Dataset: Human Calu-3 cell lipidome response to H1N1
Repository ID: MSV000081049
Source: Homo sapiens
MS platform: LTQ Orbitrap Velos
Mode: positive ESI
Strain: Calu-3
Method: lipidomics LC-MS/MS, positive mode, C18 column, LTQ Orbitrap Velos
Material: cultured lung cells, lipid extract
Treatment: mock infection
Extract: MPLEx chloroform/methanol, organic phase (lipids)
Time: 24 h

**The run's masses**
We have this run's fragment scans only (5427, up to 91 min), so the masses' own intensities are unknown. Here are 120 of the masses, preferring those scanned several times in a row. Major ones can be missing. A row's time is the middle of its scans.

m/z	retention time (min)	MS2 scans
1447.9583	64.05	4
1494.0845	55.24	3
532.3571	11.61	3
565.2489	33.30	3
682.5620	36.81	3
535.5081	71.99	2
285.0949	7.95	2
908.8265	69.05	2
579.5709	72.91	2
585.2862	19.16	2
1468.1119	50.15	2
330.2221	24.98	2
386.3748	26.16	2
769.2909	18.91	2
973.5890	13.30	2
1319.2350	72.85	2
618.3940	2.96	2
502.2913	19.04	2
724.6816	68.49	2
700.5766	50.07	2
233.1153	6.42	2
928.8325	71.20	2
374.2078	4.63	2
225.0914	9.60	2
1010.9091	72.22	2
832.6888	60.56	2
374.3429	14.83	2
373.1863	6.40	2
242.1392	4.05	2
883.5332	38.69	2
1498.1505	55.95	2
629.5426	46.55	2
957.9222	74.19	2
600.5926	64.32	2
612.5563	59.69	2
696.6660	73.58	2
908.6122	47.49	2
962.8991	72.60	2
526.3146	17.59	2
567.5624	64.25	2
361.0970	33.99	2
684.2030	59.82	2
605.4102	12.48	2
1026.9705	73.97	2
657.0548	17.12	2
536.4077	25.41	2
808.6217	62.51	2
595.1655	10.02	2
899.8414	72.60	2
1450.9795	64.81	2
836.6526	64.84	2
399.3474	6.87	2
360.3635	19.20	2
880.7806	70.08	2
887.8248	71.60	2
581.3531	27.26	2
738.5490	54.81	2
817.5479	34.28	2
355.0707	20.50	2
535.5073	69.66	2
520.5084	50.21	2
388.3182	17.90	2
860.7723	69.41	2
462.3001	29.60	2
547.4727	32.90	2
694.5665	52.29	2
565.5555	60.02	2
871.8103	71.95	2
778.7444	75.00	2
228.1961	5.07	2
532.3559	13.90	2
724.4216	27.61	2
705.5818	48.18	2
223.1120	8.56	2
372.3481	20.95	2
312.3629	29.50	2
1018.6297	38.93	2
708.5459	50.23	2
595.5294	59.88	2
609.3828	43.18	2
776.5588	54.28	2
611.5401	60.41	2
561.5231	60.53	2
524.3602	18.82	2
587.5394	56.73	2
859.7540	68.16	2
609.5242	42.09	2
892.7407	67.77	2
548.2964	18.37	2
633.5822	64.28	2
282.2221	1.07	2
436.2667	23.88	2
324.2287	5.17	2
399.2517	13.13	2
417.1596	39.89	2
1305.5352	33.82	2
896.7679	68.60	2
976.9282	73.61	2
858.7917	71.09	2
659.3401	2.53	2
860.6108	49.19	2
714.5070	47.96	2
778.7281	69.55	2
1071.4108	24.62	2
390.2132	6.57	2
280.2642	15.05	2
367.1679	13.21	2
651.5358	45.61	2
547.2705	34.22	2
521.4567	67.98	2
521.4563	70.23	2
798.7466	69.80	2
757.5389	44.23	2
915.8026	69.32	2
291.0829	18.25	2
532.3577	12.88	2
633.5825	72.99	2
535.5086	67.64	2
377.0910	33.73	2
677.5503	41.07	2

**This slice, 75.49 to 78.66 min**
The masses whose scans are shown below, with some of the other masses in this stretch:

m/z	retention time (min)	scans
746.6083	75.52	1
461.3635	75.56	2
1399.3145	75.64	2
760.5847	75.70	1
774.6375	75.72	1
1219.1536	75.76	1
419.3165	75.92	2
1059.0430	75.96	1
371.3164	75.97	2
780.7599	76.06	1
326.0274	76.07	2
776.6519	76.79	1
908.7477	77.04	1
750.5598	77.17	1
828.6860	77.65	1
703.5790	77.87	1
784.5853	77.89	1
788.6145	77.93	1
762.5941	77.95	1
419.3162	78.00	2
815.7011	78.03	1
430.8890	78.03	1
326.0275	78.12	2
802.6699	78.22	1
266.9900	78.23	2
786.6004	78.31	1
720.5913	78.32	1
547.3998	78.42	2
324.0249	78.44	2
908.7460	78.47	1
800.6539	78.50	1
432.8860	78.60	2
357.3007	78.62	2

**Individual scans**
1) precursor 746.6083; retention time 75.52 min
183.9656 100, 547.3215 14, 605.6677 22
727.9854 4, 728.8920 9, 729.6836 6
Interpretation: Ion formula probably C42H85NO7P+. This scan alone may not settle the call.

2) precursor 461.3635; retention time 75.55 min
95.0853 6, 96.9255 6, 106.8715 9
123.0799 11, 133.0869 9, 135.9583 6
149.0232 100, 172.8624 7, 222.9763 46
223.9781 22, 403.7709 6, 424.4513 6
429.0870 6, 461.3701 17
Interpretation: C29H49O4+; most likely C29H48O4 as [M+H]+. No structure assigned. (p = 0.81). Class: Benzene and substituted derivatives.
Assigned peaks:
- m/z 149.0232 C8H5O3+
- m/z 123.0799 C8H11O+
- m/z 95.0853 C7H11+
Ranked candidates for C29H48O4 [M+H]+:
- 0.15 1-O-decyl 2-O-undecyl benzene-1,2-dicarboxylate, CCCCCCCCCCCOC(=O)c1ccccc1C(=O)OCCCCCCCCCC
- 0.05 2-henicosoxycarbonylbenzoic acid, CCCCCCCCCCCCCCCCCCCCCOC(=O)c1ccccc1C(=O)O
- 0.04 1-O-octyl 2-O-tridecyl benzene-1,2-dicarboxylate, CCCCCCCCCCCCCOC(=O)c1ccccc1C(=O)OCCCCCCCC
- 0.76 other

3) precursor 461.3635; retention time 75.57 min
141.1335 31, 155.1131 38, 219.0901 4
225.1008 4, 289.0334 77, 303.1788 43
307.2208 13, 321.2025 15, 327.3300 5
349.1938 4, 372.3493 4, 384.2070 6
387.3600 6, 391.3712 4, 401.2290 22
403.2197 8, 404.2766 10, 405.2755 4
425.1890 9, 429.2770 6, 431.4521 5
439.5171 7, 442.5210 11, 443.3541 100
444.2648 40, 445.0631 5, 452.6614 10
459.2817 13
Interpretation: Ion formula probably C29H49O4+.

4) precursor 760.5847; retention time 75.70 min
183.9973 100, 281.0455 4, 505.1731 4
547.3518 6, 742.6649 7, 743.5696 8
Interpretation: Ion formula probably C42H83NO8P+. This scan alone may not settle the call. Some main peaks are unassigned, so the spectrum may be mixed.

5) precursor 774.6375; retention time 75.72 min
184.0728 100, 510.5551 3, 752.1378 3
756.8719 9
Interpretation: ether phosphatidylcholine; PC O-36:1; C44H88NO7P; [M+H]+.
Assigned peaks:
- m/z 184.0728 C5H15NO4P+

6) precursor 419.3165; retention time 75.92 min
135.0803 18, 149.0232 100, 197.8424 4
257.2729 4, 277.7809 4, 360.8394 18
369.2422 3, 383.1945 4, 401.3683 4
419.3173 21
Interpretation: C26H43O4+; most likely C26H42O4 as [M+H]+. No structure assigned. (p = 0.83).
Assigned peaks:
- m/z 419.3173 precursor
- m/z 149.0232 C8H5O3+
- m/z 135.0803 C9H11O+

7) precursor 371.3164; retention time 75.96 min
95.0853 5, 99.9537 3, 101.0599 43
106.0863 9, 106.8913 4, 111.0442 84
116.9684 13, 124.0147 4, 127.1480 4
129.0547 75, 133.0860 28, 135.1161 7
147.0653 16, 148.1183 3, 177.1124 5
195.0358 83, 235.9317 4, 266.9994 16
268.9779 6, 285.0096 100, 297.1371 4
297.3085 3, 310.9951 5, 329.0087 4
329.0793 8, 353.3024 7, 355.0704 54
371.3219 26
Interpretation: The ion is C22H43O4+.

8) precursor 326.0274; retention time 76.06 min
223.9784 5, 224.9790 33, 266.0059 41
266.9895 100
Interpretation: Likely inorganic or metal-containing ion. This scan alone may not settle the call. (p = 0.78)

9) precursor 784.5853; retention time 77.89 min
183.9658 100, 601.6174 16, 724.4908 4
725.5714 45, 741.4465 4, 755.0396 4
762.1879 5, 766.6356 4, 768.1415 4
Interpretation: Ion formula probably C44H83NO8P+.

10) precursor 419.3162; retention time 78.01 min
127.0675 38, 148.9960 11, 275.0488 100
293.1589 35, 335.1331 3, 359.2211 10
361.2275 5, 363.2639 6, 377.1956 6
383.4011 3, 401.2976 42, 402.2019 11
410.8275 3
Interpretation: Ion formula probably C26H43O4+. This scan alone may not settle the call. Some main peaks are unassigned, so the spectrum may be mixed.

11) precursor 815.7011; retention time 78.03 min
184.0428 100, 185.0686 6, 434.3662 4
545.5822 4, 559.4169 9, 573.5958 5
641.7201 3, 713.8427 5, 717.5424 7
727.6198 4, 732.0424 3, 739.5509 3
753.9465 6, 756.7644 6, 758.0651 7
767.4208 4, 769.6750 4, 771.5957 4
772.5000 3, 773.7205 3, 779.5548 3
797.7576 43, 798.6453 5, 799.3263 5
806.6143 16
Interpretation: Ion formula probably C47H96N2O6P+. (p = 0.55).
Assigned peaks:
- m/z 573.5958 C40H77O+
- m/z 185.0686 C4H14N2O4P+

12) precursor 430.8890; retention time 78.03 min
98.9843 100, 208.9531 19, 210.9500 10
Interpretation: Likely inorganic or metal-containing ion. (p = 0.80)

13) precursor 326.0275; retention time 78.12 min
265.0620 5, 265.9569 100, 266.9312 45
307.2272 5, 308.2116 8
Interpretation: Likely inorganic or metal-containing ion. This scan alone may not settle the call. (p = 0.78)

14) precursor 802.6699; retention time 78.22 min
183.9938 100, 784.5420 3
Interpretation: Ion formula probably C46H93NO7P+.

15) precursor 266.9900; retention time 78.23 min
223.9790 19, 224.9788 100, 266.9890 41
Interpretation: Likely inorganic or metal-containing ion. (p = 0.80)

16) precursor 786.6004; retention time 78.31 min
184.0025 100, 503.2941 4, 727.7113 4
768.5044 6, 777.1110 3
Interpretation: Ion formula probably C44H85NO8P+. (p = 0.70)

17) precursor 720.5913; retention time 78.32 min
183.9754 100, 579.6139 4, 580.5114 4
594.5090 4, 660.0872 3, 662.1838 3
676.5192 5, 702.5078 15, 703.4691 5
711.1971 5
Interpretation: Ion formula probably C40H83NO7P+. This scan alone may not settle the call.

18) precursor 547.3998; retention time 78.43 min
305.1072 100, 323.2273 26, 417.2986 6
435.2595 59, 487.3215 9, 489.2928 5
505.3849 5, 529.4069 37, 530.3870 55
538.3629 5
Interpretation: The ion is C33H55O6+. This scan alone may not settle the call. Some main peaks are unassigned, so the spectrum may be mixed.

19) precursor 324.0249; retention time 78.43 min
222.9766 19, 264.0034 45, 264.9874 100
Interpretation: Formula candidates: C11H12NNaO7P+, score 0.17; C6H16NO10P2+, score 0.12. Precursor loses C2H4O2 to 264.0034.

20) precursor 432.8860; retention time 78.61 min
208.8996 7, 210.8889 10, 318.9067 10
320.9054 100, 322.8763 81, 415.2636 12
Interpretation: Likely inorganic or metal-containing ion. (p = 0.80)

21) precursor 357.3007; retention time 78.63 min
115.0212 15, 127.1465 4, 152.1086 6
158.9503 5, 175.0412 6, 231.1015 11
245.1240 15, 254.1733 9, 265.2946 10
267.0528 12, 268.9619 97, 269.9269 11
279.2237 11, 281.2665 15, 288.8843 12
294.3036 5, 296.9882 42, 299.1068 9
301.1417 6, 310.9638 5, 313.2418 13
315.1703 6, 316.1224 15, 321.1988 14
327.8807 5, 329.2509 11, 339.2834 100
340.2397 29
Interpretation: Ion formula probably C21H41O4+. This scan alone may not settle the call. Some main peaks are unassigned, so the spectrum may be mixed.

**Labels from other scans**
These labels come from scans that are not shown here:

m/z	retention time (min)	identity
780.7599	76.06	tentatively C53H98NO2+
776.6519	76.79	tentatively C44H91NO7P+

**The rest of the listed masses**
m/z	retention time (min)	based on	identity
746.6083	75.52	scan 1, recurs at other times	tentatively C42H85NO7P+ (perhaps background, or a peak's tail)
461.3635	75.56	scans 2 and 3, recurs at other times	probably C29H48O4 [M+H]+ (perhaps background, or a peak's tail)
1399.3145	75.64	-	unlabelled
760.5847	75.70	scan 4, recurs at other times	tentatively C42H83NO8P+ (the spectrum may be mixed) (perhaps background, or a peak's tail)
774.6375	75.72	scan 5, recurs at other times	PC O-36:1, C44H88NO7P [M+H]+ (perhaps background, or a peak's tail)
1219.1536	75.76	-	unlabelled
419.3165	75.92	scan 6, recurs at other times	probably C26H42O4 [M+H]+ (perhaps background, or a peak's tail)
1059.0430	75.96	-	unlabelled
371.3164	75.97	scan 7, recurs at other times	probably C22H43O4+ (perhaps background, or a peak's tail)
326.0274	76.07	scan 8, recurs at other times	probably an inorganic or metal-containing ion (perhaps background, or a peak's tail)
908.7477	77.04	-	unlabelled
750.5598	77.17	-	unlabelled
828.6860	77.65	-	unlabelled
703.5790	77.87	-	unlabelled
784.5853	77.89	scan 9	tentatively C44H83NO8P+
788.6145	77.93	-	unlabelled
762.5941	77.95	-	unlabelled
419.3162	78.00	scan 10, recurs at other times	tentatively C26H43O4+ (the spectrum may be mixed) (perhaps background, or a peak's tail)
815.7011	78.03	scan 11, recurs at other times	tentatively C47H96N2O6P+ (perhaps background, or a peak's tail)
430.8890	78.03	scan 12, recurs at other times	probably an inorganic or metal-containing ion (perhaps background, or a peak's tail)
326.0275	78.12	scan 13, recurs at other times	probably an inorganic or metal-containing ion (perhaps background, or a peak's tail)
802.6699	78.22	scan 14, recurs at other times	tentatively C46H93NO7P+ (perhaps background, or a peak's tail)
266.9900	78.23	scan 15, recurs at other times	probably an inorganic or metal-containing ion (perhaps background, or a peak's tail)
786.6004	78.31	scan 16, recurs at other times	tentatively C44H85NO8P+ (perhaps background, or a peak's tail)
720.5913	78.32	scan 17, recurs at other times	tentatively C40H83NO7P+ (perhaps background, or a peak's tail)
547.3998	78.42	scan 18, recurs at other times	probably C33H55O6+ (the spectrum may be mixed) (perhaps background, or a peak's tail)
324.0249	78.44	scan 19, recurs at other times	unlabelled (perhaps background, or a peak's tail)
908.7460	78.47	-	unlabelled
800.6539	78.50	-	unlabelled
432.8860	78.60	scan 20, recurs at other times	probably an inorganic or metal-containing ion (perhaps background, or a peak's tail)
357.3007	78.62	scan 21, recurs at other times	tentatively C21H41O4+ (the spectrum may be mixed) (perhaps background, or a peak's tail)